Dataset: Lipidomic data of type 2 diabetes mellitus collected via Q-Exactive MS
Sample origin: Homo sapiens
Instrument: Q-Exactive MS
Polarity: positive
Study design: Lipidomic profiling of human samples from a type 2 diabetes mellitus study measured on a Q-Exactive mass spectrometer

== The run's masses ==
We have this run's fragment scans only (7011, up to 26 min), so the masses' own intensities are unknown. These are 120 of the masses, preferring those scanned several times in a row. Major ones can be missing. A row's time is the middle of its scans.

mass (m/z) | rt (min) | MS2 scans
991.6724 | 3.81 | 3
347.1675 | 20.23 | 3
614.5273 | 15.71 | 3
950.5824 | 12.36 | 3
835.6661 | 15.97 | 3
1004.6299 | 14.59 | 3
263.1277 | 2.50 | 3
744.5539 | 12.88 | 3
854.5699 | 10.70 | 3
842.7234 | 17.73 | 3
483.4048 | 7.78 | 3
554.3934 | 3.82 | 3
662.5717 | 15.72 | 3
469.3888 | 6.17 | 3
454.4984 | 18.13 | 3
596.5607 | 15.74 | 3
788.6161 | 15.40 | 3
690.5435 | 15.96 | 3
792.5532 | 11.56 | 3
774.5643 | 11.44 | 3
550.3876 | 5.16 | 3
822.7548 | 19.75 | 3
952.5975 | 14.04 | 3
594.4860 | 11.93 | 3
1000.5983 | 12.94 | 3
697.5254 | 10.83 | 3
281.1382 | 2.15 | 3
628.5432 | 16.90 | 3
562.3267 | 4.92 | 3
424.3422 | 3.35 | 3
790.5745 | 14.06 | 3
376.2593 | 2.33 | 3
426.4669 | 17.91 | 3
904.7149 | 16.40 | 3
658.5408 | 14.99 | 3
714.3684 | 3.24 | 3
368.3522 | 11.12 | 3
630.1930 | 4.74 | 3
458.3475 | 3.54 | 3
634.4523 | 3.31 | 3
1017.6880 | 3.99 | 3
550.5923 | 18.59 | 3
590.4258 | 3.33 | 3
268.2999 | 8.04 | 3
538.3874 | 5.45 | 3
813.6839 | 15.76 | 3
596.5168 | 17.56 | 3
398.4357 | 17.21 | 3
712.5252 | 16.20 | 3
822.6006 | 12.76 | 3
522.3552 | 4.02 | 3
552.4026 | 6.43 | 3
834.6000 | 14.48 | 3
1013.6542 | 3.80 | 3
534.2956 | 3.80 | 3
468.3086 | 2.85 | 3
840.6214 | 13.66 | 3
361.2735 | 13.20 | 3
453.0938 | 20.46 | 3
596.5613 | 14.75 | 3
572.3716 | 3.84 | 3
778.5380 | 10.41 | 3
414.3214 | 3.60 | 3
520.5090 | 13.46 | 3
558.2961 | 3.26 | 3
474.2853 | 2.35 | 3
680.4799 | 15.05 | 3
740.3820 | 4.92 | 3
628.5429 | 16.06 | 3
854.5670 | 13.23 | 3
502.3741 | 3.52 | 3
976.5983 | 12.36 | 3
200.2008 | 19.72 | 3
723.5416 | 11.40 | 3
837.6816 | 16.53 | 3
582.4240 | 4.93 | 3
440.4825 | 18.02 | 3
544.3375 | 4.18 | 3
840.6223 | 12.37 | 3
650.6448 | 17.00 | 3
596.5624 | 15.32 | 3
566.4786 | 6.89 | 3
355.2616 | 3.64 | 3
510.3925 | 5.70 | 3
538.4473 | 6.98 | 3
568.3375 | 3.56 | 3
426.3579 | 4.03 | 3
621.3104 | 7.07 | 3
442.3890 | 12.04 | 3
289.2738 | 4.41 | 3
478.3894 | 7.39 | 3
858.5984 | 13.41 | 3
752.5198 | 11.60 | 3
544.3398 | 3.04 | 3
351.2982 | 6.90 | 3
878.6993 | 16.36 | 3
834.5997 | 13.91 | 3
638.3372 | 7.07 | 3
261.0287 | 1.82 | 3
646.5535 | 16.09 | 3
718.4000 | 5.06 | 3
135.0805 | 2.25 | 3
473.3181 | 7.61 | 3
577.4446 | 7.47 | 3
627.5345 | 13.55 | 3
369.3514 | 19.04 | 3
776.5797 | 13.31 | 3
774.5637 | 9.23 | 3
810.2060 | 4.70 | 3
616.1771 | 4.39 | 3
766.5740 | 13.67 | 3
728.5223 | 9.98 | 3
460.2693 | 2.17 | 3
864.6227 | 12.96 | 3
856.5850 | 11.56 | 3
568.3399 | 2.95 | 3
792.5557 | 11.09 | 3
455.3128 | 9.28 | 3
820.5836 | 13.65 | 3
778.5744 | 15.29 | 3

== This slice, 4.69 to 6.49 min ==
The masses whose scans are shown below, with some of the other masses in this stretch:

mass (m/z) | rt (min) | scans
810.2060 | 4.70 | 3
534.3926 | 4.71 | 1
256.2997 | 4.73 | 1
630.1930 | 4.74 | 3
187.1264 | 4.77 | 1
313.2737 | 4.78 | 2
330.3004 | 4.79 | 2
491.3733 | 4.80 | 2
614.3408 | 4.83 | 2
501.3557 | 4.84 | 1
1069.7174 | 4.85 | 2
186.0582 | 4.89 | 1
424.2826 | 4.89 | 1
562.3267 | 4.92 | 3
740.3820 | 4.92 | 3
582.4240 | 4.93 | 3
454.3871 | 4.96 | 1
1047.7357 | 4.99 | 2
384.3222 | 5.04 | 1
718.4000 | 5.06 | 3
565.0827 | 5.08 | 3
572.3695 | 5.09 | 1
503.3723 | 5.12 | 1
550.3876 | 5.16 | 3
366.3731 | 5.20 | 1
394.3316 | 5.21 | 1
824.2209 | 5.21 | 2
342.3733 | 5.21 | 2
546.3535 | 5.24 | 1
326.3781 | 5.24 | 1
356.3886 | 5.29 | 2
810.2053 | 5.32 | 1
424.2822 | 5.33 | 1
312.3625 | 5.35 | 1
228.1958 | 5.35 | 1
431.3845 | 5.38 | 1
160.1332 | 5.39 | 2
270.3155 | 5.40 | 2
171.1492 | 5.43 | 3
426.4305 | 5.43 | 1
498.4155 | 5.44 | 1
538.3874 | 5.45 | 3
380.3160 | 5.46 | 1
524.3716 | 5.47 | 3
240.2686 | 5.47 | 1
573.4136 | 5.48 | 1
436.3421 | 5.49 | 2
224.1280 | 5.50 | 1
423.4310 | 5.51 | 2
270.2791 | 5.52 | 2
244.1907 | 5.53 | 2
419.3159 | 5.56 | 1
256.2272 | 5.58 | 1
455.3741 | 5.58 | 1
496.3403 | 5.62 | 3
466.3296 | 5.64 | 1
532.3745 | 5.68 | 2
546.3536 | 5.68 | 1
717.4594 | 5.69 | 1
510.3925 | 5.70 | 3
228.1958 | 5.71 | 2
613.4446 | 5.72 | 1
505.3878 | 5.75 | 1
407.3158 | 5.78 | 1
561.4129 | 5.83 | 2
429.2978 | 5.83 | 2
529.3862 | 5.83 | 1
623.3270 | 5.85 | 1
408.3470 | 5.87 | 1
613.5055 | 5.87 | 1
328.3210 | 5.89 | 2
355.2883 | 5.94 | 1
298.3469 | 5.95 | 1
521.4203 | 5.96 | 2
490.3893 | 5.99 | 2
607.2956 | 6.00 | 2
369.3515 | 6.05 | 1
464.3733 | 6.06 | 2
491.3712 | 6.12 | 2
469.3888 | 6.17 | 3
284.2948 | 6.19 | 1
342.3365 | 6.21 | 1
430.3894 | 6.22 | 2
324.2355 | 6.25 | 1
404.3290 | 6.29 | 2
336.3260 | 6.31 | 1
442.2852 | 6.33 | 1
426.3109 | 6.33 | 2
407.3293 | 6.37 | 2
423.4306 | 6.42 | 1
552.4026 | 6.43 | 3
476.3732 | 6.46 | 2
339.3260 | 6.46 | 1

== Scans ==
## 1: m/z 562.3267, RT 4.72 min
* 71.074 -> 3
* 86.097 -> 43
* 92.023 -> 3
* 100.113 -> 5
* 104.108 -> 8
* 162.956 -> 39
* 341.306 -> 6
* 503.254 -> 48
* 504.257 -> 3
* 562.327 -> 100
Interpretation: Probably LPC 18:0, C26H54NO7P, as [M+K]+. Estimated probability 0.78.
Assigned peaks:
  m/z 562.327 C26H54KNO7P+ (precursor)
  m/z 503.254 C23H45KO7P+ (loss of C3H9N)
  m/z 341.306 C21H41O3+
  m/z 162.956 C2H5KO4P+
  m/z 104.108 C5H14NO+
  m/z 100.113 C6H14N+
  m/z 86.097 C5H12N+

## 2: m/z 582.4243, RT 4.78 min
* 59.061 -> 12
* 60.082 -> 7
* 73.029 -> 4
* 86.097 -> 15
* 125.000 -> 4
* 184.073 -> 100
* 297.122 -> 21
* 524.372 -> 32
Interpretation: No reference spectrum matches. Formula: undetermined. Fragments with one fitting formula: 86.097 C5H12N+, 60.082 C3H10N+, 59.061 C2H7N2+.

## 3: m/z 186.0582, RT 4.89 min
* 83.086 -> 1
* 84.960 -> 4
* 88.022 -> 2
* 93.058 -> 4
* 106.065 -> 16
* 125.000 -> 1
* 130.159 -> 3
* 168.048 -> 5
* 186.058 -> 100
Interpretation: Best ion formula, uncertain: C8H12NO2S+. Estimated probability 0.62.
Assigned peaks:
  m/z 186.058 C8H12NO2S+ (precursor)
  m/z 168.048 C8H10NOS+ (loss of H2O)
  m/z 106.065 C7H8N+ (loss of CH4O2S)
  m/z 93.058 C6H7N+•
  m/z 88.022 C3H6NS+ (loss of C5H6O2)
  m/z 83.086 C6H11+ (loss of C2HNO2S)

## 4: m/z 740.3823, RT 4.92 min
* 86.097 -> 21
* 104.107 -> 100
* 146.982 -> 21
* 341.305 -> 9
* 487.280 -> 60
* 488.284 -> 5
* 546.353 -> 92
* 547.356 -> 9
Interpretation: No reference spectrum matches. Formula: undetermined. Fragments with one fitting formula: 104.107 C5H14NO+, 86.097 C5H12N+.

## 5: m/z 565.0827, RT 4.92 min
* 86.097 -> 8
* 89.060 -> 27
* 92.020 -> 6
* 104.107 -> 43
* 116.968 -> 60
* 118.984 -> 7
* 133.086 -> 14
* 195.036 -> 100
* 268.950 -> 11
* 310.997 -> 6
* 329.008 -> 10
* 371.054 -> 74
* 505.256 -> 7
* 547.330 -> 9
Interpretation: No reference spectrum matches. Formula: undetermined. Fragments with one fitting formula: 133.086 C6H13O3+, 104.107 C5H14NO+, 89.060 C4H9O2+, 86.097 C5H12N+.

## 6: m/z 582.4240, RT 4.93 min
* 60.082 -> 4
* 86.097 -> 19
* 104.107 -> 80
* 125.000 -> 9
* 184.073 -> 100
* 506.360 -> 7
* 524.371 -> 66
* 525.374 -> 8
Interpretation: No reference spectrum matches. Formula: undetermined. Fragments with one fitting formula: 104.107 C5H14NO+, 86.097 C5H12N+.

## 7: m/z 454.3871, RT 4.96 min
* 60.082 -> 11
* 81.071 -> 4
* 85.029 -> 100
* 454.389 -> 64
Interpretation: The ion is C27H52NO4+. Estimated probability 1.00. Likely class: Fatty Acyls.
Assigned peaks:
  m/z 454.389 C27H52NO4+ (precursor)
  m/z 85.029 C4H5O2+
  m/z 81.071 C6H9+
  m/z 60.082 C3H10N+

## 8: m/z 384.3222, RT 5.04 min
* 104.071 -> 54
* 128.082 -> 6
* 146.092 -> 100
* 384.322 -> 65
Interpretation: C21H42N3O3+; most likely C21H41N3O3 as [M+H]+. No structure assigned. Estimated probability 0.91. Likely class: Carboxylic acids and derivatives.
Assigned peaks:
  m/z 384.322 C21H42N3O3+ (precursor)
  m/z 146.092 C5H12N3O2+
  m/z 128.082 C5H10N3O+
  m/z 104.071 C4H10NO2+
Ranked candidates for C21H41N3O3 [M+H]+:
  CCCCCCCCCCCCCCCC(=O)NC(=N)N(C)CC(=O)OC (in silico), p=15%
  not listed, p=85%

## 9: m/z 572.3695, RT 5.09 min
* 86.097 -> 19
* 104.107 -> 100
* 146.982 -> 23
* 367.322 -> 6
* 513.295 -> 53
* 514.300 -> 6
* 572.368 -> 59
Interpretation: C28H56NNaO7P+; most likely C28H56NO7P as [M+Na]+. No structure assigned. Estimated probability 0.99. Likely class: Glycerophospholipids.
Assigned peaks:
  m/z 572.368 C28H56NNaO7P+ (precursor)
  m/z 513.295 C25H47NaO7P+ (loss of C3H9N)
  m/z 367.322 C23H43O3+
  m/z 146.982 C2H5NaO4P+
  m/z 104.107 C5H14NO+
  m/z 86.097 C5H12N+

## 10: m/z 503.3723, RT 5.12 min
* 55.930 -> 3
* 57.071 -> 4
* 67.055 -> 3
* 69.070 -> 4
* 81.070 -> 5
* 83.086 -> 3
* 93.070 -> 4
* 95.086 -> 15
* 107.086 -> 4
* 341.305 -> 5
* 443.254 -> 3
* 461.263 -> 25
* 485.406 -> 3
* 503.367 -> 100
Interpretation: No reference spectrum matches. Formula: undetermined. Fragments with one fitting formula: 107.086 C8H11+, 95.086 C7H11+, 93.070 C7H9+, 83.086 C6H11+, 81.070 C6H9+, 69.070 C5H9+, 67.055 C5H7+.

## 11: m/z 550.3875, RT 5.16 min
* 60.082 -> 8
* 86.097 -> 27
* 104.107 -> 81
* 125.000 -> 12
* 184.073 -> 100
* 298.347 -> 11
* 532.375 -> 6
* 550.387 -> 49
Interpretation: Appears at about the same time as scan 9, and together they fit one molecule, C28H56NO7P, as [M+Na]+ there and [M+H]+ here. LPC 20:1, C28H56NO7P, [M+H]+; lysophosphatidylcholine by its class-specific fragments.
Assigned peaks:
  m/z 550.387 C28H57NO7P+ (precursor)
  m/z 298.347 C20H44N+
  m/z 184.073 C5H15NO4P+
  m/z 125.000 C2H6O4P+
  m/z 104.107 C5H14NO+
  m/z 86.097 C5H12N+
  m/z 60.082 C3H10N+

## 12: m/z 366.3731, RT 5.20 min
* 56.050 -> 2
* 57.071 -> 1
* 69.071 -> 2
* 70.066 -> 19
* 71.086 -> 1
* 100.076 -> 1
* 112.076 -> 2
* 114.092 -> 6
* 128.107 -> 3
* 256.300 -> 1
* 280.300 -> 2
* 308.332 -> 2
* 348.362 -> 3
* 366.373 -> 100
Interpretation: The ion is C24H48NO+. Estimated probability 0.98.
Assigned peaks:
  m/z 366.373 C24H48NO+ (precursor)
  m/z 308.332 C21H42N+ (loss of C3H6O)
  m/z 128.107 C7H14NO+
  m/z 114.092 C6H12NO+
  m/z 112.076 C6H10NO+
  m/z 100.076 C5H10NO+
  m/z 71.086 C5H11+
  m/z 70.066 C4H8N+
  m/z 69.071 C5H9+
  m/z 57.071 C4H9+
  m/z 56.050 C3H6N+

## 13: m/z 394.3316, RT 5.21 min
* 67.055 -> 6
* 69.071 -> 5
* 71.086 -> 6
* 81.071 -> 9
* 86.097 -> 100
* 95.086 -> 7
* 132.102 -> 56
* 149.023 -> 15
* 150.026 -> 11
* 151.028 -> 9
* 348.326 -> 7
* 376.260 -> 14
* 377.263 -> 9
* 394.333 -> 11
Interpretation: [M+H]+ of C24H43NO3. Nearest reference: FA 18:2 amide of leucine; the fit is partial.
Assigned peaks:
  m/z 394.333 C24H44NO3+ (precursor)
  m/z 132.102 C6H14NO2+
  m/z 95.086 C7H11+
  m/z 86.097 C5H12N+
  m/z 81.071 C6H9+
  m/z 71.086 C5H11+
  m/z 69.071 C5H9+
  m/z 67.055 C5H7+

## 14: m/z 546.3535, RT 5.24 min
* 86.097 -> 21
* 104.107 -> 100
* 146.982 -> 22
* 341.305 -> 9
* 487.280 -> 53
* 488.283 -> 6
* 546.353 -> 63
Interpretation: [M+Na]+ of LPC 18:0, C26H54NO7P; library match, given at the level the spectrum supports. (lysophosphatidylcholine).
Assigned peaks:
  m/z 546.353 C26H54NNaO7P+ (precursor)
  m/z 487.280 C23H45NaO7P+ (loss of C3H9N)
  m/z 146.982 C2H5NaO4P+
  m/z 104.107 C5H14NO+
  m/z 86.097 C5H12N+

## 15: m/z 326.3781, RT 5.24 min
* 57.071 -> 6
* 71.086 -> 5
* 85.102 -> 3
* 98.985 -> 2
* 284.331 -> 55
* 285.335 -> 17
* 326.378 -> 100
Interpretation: The ion is C22H48N+. Estimated probability 1.00. Likely class: Organonitrogen compounds.
Assigned peaks:
  m/z 326.378 C22H48N+ (precursor)
  m/z 284.331 C19H42N+ (loss of C3H6)
  m/z 85.102 C6H13+
  m/z 71.086 C5H11+
  m/z 57.071 C4H9+

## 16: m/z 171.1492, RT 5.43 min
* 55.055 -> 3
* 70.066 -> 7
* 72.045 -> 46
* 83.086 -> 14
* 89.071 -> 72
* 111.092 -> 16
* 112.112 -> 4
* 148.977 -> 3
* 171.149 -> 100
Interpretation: C9H19N2O+; most likely C9H18N2O as [M+H]+. No structure assigned. Estimated probability 0.92.
Assigned peaks:
  m/z 171.149 C9H19N2O+ (precursor)
  m/z 112.112 C7H14N+ (loss of C2H5NO)
  m/z 111.092 C6H11N2+ (loss of C3H8O)
  m/z 89.071 C3H9N2O+ (loss of C6H10)
  m/z 83.086 C6H11+ (loss of C3H8N2O)
  m/z 72.045 C3H6NO+ (loss of C6H13N)
  m/z 70.066 C4H8N+ (loss of C5H11NO)
  m/z 55.055 C4H7+ (loss of C5H12N2O)
Ranked candidates for C9H18N2O [M+H]+:
  3-Cyclohexyl-1,1-dimethylurea, CN(C)C(=O)NC1CCCCC1, p=28%
  not listed, p=72%

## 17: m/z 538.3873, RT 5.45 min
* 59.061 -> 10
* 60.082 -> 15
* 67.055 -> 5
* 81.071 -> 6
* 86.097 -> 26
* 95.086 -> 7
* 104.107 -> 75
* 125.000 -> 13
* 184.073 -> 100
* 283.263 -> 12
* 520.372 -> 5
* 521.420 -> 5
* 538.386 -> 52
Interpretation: Fragments are those of a lysophosphatidylcholine. Mass fits LPC 19:0, C27H56NO7P, as [M+H]+. The spectrum gives chain length, not branching or attachment site.
Assigned peaks:
  m/z 538.386 C27H57NO7P+ (precursor)
  m/z 283.263 C18H35O2+
  m/z 184.073 C5H15NO4P+
  m/z 125.000 C2H6O4P+
  m/z 104.107 C5H14NO+
  m/z 95.086 C7H11+
  m/z 86.097 C5H12N+
  m/z 81.071 C6H9+
  m/z 67.055 C5H7+
  m/z 60.082 C3H10N+

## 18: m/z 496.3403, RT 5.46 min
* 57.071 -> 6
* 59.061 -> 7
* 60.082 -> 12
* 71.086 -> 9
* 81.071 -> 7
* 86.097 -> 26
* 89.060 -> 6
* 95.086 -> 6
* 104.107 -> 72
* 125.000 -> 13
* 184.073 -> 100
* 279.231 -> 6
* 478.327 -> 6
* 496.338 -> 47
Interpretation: LPC 16:0, C24H50NO7P, [M+H]+; lysophosphatidylcholine by its class-specific fragments. Branching and the place of the chain on the backbone are not determined.
Assigned peaks:
  m/z 496.338 C24H51NO7P+ (precursor)
  m/z 184.073 C5H15NO4P+
  m/z 125.000 C2H6O4P+
  m/z 104.107 C5H14NO+
  m/z 95.086 C7H11+
  m/z 86.097 C5H12N+
  m/z 81.071 C6H9+
  m/z 71.086 C5H11+
  m/z 60.082 C3H10N+
  m/z 57.071 C4H9+

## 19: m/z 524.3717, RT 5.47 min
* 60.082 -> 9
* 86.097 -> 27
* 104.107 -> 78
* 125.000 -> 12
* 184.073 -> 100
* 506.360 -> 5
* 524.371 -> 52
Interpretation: [M+H]+ of LPC 18:0, C26H54NO7P (rule-based lipid annotation). The spectrum gives chain length, not branching or attachment site.
Assigned peaks:
  m/z 524.371 C26H55NO7P+ (precursor)
  m/z 184.073 C5H15NO4P+
  m/z 125.000 C2H6O4P+
  m/z 104.107 C5H14NO+
  m/z 86.097 C5H12N+
  m/z 60.082 C3H10N+

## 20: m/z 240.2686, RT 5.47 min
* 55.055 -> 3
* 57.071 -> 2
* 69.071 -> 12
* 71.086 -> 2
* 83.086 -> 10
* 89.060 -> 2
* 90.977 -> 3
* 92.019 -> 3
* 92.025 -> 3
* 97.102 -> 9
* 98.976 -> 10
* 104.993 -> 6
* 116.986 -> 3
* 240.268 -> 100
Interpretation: The ion is C16H34N+. Estimated probability 1.00.
Assigned peaks:
  m/z 240.268 C16H34N+ (precursor)
  m/z 97.102 C7H13+ (loss of C9H21N)
  m/z 83.086 C6H11+ (loss of C10H23N)
  m/z 71.086 C5H11+ (loss of C11H23N)
  m/z 69.071 C5H9+ (loss of C11H25N)
  m/z 57.071 C4H9+ (loss of C12H25N)
  m/z 55.055 C4H7+ (loss of C12H27N)

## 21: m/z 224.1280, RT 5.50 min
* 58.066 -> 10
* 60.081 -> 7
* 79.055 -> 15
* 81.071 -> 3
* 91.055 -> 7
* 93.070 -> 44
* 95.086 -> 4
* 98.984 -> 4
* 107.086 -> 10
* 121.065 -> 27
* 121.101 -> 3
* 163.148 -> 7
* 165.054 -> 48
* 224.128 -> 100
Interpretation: The ion is C12H18NO3+. Estimated probability 1.00.
Assigned peaks:
  m/z 224.128 C12H18NO3+ (precursor)
  m/z 165.054 C9H9O3+ (loss of C3H9N)
  m/z 121.101 C9H13+ (loss of C3H5NO3)
  m/z 121.065 C8H9O+ (loss of C4H9NO2)
  m/z 107.086 C8H11+ (loss of C4H7NO3)
  m/z 95.086 C7H11+ (loss of C5H7NO3)
  m/z 93.070 C7H9+ (loss of C5H9NO3)
  m/z 91.055 C7H7+ (loss of C5H11NO3)
  m/z 81.071 C6H9+ (loss of C6H9NO3)
  m/z 79.055 C6H7+ (loss of C6H11NO3)
  m/z 60.081 C3H10N+ (loss of C9H8O3)
  m/z 58.066 C3H8N+ (loss of C9H10O3)
Ranked candidates for C12H18NO3 [M]+:
  tyrosine betaine, C[N+](C)(C)C(Cc1ccc(O)cc1)C(=O)O, p=10%
  C[N+](C)(C)CC(OC(=O)O)c1ccccc1 (in silico), p=5%
  not listed, p=85%

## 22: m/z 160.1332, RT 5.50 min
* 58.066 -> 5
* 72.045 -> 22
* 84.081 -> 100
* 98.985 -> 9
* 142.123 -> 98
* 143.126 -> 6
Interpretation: The ion is C8H18NO2+. Estimated probability 1.00.
Assigned peaks:
  m/z 142.123 C8H16NO+ (loss of H2O)
  m/z 84.081 C5H10N+ (loss of C3H8O2)
  m/z 72.045 C3H6NO+ (loss of C5H12O)
  m/z 58.066 C3H8N+ (loss of C5H10O2)

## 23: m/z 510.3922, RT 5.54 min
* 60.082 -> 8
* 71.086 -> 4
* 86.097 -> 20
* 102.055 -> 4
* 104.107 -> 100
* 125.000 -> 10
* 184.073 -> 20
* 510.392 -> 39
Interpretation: [M+H]+ of LPC O-18:0, C26H56NO6P; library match, given at the level the spectrum supports. Branching and the place of the chain on the backbone are not determined.
Assigned peaks:
  m/z 510.392 C26H57NO6P+ (precursor)
  m/z 184.073 C5H15NO4P+
  m/z 125.000 C2H6O4P+
  m/z 104.107 C5H14NO+
  m/z 86.097 C5H12N+
  m/z 71.086 C5H11+
  m/z 60.082 C3H10N+

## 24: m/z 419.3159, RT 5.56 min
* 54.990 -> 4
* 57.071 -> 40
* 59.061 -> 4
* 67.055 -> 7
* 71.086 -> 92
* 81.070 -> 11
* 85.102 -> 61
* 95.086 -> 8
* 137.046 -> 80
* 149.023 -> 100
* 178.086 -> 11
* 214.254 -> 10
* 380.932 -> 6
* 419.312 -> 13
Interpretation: C26H43O4+; most likely C26H42O4 as [M+H]+. No structure assigned. Estimated probability 0.92. Likely class: Benzene and substituted derivatives.
Assigned peaks:
  m/z 419.312 C26H43O4+ (precursor)
  m/z 149.023 C8H5O3+
  m/z 95.086 C7H11+
  m/z 85.102 C6H13+
  m/z 81.070 C6H9+
  m/z 71.086 C5H11+
  m/z 67.055 C5H7+
  m/z 57.071 C4H9+

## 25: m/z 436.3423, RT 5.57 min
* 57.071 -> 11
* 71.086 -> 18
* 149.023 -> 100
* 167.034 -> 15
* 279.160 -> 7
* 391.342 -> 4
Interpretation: C26H46NO4+; most likely C26H42O4 as [M+NH4]+. No structure assigned. Estimated probability 0.90. Likely class: Benzene and substituted derivatives.
Assigned peaks:
  m/z 279.160 C16H23O4+ (loss of C10H23N)
  m/z 167.034 C8H7O4+
  m/z 149.023 C8H5O3+
  m/z 71.086 C5H11+
  m/z 57.071 C4H9+
Ranked candidates for C26H42O4 [M+NH4]+:
  Dinonyl phthalate, CCCCCCCCCOC(=O)c1ccccc1C(=O)OCCCCCCCCC, p=11%
  Octyl decyl phthalate, CCCCCCCCCCOC(=O)c1ccccc1C(=O)OCCCCCCCC, p=5%
  1-O-heptyl 2-O-undecyl benzene-1,2-dicarboxylate, CCCCCCCCCCCOC(=O)c1ccccc1C(=O)OCCCCCCC, p=4%
  bis(2-ethylheptyl) benzene-1,2-dicarboxylate, CCCCCC(CC)COC(=O)c1ccccc1C(=O)OCC(CC)CCCCC, p=3%
  not listed, p=77%

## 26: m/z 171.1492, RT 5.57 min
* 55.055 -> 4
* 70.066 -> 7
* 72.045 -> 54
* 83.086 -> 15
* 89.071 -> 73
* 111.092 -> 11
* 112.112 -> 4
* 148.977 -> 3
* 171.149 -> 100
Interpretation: C9H19N2O+; most likely C9H18N2O as [M+H]+. No structure assigned. Estimated probability 0.92.
Assigned peaks:
  m/z 171.149 C9H19N2O+ (precursor)
  m/z 112.112 C7H14N+ (loss of C2H5NO)
  m/z 111.092 C6H11N2+ (loss of C3H8O)
  m/z 89.071 C3H9N2O+ (loss of C6H10)
  m/z 83.086 C6H11+ (loss of C3H8N2O)
  m/z 72.045 C3H6NO+ (loss of C6H13N)
  m/z 70.066 C4H8N+ (loss of C5H11NO)
  m/z 55.055 C4H7+ (loss of C5H12N2O)
Ranked candidates for C9H18N2O [M+H]+:
  3-Cyclohexyl-1,1-dimethylurea, CN(C)C(=O)NC1CCCCC1, p=28%
  not listed, p=72%

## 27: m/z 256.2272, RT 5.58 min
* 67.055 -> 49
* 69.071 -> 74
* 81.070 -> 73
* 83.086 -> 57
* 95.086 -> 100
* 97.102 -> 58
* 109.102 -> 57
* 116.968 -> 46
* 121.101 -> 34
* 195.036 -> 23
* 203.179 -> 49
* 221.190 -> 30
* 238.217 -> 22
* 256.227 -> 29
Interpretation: The ion is C15H30NO2+. Estimated probability 1.00.
Assigned peaks:
  m/z 256.227 C15H30NO2+ (precursor)
  m/z 238.217 C15H28NO+ (loss of H2O)
  m/z 121.101 C9H13+
  m/z 109.102 C8H13+ (loss of C7H17NO2)
  m/z 97.102 C7H13+ (loss of C8H17NO2)
  m/z 95.086 C7H11+ (loss of C8H19NO2)
  m/z 83.086 C6H11+ (loss of C9H19NO2)
  m/z 81.070 C6H9+ (loss of C9H21NO2)
  m/z 69.071 C5H9+ (loss of C10H21NO2)
  m/z 67.055 C5H7+ (loss of C10H23NO2)

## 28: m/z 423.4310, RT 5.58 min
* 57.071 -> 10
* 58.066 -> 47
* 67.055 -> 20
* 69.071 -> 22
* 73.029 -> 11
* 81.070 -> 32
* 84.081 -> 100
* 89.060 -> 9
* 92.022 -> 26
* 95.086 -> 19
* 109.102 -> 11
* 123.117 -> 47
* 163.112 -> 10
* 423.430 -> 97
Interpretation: C27H55N2O+; most likely C27H54N2O as [M+H]+. No structure assigned. Estimated probability 0.93. Likely class: Fatty Acyls.
Assigned peaks:
  m/z 423.430 C27H55N2O+ (precursor)
  m/z 163.112 C11H15O+
  m/z 123.117 C9H15+
  m/z 109.102 C8H13+
  m/z 95.086 C7H11+
  m/z 84.081 C5H10N+
  m/z 81.070 C6H9+
  m/z 69.071 C5H9+
  m/z 67.055 C5H7+
  m/z 58.066 C3H8N+
  m/z 57.071 C4H9+
Ranked candidates for C27H54N2O [M+H]+:
  N-(2,2,6,6-tetramethylpiperidin-4-yl)octadecanamide, CCCCCCCCCCCCCCCCCC(=O)NC1CC(C)(C)NC(C)(C)C1, p=48%
  not listed, p=52%

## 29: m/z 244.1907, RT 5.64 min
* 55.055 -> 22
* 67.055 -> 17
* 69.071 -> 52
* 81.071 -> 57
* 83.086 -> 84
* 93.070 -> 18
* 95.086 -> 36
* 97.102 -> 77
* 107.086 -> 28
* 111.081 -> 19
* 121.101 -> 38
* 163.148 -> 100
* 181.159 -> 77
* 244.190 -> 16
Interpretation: C13H26NO3+; most likely C13H25NO3 as [M+H]+. No structure assigned. Estimated probability 0.91. Likely class: Fatty Acyls.
Assigned peaks:
  m/z 244.190 C13H26NO3+ (precursor)
  m/z 181.159 C12H21O+ (loss of CH5NO2)
  m/z 163.148 C12H19+
  m/z 121.101 C9H13+
  m/z 111.081 C7H11O+ (loss of C6H15NO2)
  m/z 107.086 C8H11+
  m/z 97.102 C7H13+ (loss of C6H13NO3)
  m/z 95.086 C7H11+ (loss of C6H15NO3)
  m/z 93.070 C7H9+
  m/z 83.086 C6H11+ (loss of C7H15NO3)
  m/z 81.071 C6H9+ (loss of C7H17NO3)
  m/z 69.071 C5H9+ (loss of C8H17NO3)
  m/z 67.055 C5H7+ (loss of C8H19NO3)
  m/z 55.055 C4H7+ (loss of C9H19NO3)
Ranked candidates for C13H25NO3 [M+H]+:
  13-amino-13-oxotridecanoic acid, NC(=O)CCCCCCCCCCCC(=O)O (in silico), p=13%
  not listed, p=87%

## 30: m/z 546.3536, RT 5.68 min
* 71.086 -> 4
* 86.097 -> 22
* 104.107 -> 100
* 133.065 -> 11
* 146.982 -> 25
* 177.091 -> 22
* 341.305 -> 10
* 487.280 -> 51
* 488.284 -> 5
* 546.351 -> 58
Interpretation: LPC 18:0, C26H54NO7P, [M+Na]+ (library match). Compound class: lysophosphatidylcholine.
Assigned peaks:
  m/z 546.351 C26H54NNaO7P+ (precursor)
  m/z 146.982 C2H5NaO4P+
  m/z 104.107 C5H14NO+
  m/z 86.097 C5H12N+
  m/z 71.086 C5H11+

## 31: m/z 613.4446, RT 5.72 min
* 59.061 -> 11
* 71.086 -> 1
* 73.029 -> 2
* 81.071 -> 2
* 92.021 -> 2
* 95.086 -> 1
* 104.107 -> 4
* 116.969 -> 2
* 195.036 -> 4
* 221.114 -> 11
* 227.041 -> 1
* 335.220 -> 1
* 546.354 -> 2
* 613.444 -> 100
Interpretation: Best ion formula, uncertain: C36H62NaO6+. Another ion of the same compound would help confirm this.

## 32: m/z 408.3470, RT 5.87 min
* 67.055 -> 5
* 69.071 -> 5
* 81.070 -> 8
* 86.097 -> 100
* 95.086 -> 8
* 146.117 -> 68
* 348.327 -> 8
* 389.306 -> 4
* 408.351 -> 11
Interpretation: C25H46NO3+; most likely C25H45NO3 as [M+H]+. No structure assigned. Estimated probability 0.90.
Assigned peaks:
  m/z 408.351 C25H46NO3+ (precursor)
  m/z 348.327 C23H42NO+ (loss of C2H4O2)
  m/z 146.117 C7H16NO2+
  m/z 95.086 C7H11+
  m/z 86.097 C5H12N+
  m/z 81.070 C6H9+
  m/z 69.071 C5H9+
  m/z 67.055 C5H7+

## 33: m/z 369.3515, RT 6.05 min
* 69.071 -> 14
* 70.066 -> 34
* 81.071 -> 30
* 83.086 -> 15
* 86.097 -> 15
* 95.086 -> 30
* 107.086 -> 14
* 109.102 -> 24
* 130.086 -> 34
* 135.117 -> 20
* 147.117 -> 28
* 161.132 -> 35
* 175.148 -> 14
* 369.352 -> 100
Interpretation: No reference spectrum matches. Formula: undetermined. Fragments with one fitting formula: 147.117 C11H15+, 135.117 C10H15+, 130.086 C6H12NO2+, 109.102 C8H13+, 107.086 C8H11+, 95.086 C7H11+, 86.097 C5H12N+, 83.086 C6H11+, 81.071 C6H9+, 70.066 C4H8N+, 69.071 C5H9+.

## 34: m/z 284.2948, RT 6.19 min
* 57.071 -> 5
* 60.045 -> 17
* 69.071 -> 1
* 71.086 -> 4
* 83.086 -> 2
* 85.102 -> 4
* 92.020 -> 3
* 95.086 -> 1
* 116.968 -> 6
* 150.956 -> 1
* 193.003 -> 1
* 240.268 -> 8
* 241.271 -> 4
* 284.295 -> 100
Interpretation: C18H38NO+; most likely C18H37NO as [M+H]+. No structure assigned. Estimated probability 0.94.
Assigned peaks:
  m/z 284.295 C18H38NO+ (precursor)
  m/z 95.086 C7H11+
  m/z 85.102 C6H13+ (loss of C12H25NO)
  m/z 83.086 C6H11+
  m/z 71.086 C5H11+
  m/z 69.071 C5H9+
  m/z 60.045 C2H6NO+
  m/z 57.071 C4H9+
Ranked candidates for C18H37NO [M+H]+:
  N-hexadecylacetamide, CCCCCCCCCCCCCCCCNC(C)=O, p=14%
  not listed, p=86%

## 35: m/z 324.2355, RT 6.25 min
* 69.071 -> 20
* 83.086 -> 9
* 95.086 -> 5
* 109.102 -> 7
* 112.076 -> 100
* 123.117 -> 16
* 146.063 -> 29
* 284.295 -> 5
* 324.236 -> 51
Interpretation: Best ion formula, uncertain: C19H34NOS+. Estimated probability 0.51.
Assigned peaks:
  m/z 324.236 C19H34NOS+ (precursor)
  m/z 146.063 C6H12NOS+ (loss of C13H22)
  m/z 123.117 C9H15+
  m/z 112.076 C6H10NO+
  m/z 109.102 C8H13+
  m/z 95.086 C7H11+
  m/z 83.086 C6H11+
  m/z 69.071 C5H9+

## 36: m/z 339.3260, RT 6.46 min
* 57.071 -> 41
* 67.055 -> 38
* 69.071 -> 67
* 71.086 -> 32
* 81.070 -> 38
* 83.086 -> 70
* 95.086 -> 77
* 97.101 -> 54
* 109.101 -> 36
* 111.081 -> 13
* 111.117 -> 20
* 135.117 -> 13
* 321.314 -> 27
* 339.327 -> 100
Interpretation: C22H43O2+; most likely C22H44O3 as [M+H-H2O]+. No structure assigned. Estimated probability 0.80. Likely class: Fatty Acyls.
Assigned peaks:
  m/z 339.327 C22H43O2+ (precursor)
  m/z 135.117 C10H15+
  m/z 111.117 C8H15+
  m/z 111.081 C7H11O+
  m/z 109.101 C8H13+
  m/z 97.101 C7H13+
  m/z 95.086 C7H11+
  m/z 83.086 C6H11+
  m/z 81.070 C6H9+
  m/z 71.086 C5H11+
  m/z 69.071 C5H9+
  m/z 67.055 C5H7+
  m/z 57.071 C4H9+

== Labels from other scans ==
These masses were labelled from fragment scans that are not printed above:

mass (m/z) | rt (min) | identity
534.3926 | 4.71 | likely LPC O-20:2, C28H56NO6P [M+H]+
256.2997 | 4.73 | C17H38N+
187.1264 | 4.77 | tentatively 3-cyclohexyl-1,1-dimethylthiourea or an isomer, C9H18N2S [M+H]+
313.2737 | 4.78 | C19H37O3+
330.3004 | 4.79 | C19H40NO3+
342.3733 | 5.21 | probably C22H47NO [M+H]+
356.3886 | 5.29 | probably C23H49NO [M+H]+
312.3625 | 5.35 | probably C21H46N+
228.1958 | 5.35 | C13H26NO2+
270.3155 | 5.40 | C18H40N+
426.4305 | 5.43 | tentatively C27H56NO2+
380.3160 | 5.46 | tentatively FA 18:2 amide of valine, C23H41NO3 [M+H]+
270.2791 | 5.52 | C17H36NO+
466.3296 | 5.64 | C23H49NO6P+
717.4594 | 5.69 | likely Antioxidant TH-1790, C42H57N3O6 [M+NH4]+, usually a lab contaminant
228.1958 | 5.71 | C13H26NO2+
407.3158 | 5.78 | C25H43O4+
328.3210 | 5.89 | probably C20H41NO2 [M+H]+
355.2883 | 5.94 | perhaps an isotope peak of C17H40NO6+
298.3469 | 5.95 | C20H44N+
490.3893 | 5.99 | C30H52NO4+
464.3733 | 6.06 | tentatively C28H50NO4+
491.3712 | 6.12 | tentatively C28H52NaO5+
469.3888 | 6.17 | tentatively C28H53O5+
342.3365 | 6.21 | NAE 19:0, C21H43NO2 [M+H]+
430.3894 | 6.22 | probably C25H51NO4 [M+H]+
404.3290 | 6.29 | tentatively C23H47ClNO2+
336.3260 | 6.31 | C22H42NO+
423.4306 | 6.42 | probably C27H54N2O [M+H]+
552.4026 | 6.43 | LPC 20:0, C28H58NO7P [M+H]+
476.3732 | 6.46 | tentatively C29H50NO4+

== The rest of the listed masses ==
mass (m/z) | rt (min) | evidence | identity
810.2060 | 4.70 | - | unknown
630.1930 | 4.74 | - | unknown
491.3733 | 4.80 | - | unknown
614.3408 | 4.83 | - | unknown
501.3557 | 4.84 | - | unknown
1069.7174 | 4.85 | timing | probably [2M+Na]+ of the molecule that gives 562.3267 (likely LPC 18:0)
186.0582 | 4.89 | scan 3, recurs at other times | tentatively C8H12NO2S+ (perhaps background, or a peak's tail)
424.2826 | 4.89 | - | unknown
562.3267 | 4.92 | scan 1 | likely LPC 18:0, C26H54NO7P [M+K]+
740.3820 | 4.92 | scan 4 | unknown
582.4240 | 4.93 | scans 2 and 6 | unknown
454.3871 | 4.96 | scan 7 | C27H52NO4+
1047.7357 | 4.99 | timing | probably [2M+H]+ of the molecule that gives 562.3267 (likely LPC 18:0)
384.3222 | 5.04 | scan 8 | probably C21H41N3O3 [M+H]+
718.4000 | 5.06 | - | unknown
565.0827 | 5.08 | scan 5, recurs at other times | unknown (perhaps background, or a peak's tail)
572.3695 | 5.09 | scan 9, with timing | probably [M+Na]+ of the molecule that gives 550.3876 (LPC 20:1)
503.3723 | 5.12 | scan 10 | unknown
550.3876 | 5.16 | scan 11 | LPC 20:1, C28H56NO7P [M+H]+
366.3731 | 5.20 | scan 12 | C24H48NO+
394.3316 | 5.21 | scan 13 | tentatively FA 18:2 amide of leucine or an isomer, C24H43NO3 [M+H]+
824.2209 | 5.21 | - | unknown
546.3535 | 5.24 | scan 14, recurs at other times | putatively LPC 18:0, C26H54NO7P [M+Na]+ (perhaps background, or a peak's tail)
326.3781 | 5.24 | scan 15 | C22H48N+
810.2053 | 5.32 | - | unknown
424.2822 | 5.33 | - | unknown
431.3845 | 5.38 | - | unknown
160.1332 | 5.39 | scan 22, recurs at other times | C8H18NO2+ (perhaps background, or a peak's tail)
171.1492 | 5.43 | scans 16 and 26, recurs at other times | probably C9H18N2O [M+H]+ (perhaps background, or a peak's tail)
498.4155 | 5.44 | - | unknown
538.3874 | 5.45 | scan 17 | LPC 19:0, C27H56NO7P [M+H]+
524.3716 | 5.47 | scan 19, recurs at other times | LPC 18:0, C26H54NO7P [M+H]+ (perhaps background, or a peak's tail)
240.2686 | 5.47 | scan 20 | C16H34N+
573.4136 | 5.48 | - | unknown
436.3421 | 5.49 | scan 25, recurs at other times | probably C26H42O4 [M+NH4]+ (perhaps background, or a peak's tail)
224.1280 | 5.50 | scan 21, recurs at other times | C12H18NO3+ (perhaps background, or a peak's tail)
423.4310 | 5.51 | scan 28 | probably C27H54N2O [M+H]+
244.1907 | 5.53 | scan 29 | probably C13H25NO3 [M+H]+
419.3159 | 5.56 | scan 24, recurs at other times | probably C26H42O4 [M+H]+ (perhaps background, or a peak's tail)
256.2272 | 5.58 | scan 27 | C15H30NO2+
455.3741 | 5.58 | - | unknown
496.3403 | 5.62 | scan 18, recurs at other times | LPC 16:0, C24H50NO7P [M+H]+ (perhaps background, or a peak's tail)
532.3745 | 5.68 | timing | probably [M+Na]+ of the molecule that gives 510.3925 (putatively LPC O-18:0)
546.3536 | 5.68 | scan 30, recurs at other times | putatively LPC 18:0, C26H54NO7P [M+Na]+ (perhaps background, or a peak's tail)
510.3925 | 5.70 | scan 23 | putatively LPC O-18:0, C26H56NO6P [M+H]+
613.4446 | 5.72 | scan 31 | tentatively C36H62NaO6+
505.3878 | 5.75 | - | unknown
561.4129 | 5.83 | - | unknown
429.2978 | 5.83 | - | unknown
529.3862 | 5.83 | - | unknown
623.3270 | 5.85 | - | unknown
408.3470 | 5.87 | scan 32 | probably C25H45NO3 [M+H]+
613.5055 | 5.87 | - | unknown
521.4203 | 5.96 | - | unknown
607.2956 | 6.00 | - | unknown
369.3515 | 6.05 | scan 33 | unknown
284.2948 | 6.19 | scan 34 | probably C18H37NO [M+H]+
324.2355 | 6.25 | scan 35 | tentatively C19H34NOS+
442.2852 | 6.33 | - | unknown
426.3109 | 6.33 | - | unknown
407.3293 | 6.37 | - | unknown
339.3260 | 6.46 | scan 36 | probably C22H44O3 [M+H-H2O]+

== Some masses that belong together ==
- At 4.92 min, 3 masses probably come from one molecule, likely LPC 18:0 (C26H54NO7P): 562.3267 [M+K]+, 1047.7357 [2M+H]+ and 1069.7174 [2M+Na]+.
- At 5.16 min, 2 masses probably come from one molecule, LPC 20:1 (C28H56NO7P): 550.3876 [M+H]+ and 572.3695 [M+Na]+.
- At 5.70 min, 2 masses probably come from one molecule, putatively LPC O-18:0 (C26H56NO6P): 510.3925 [M+H]+ and 532.3745 [M+Na]+.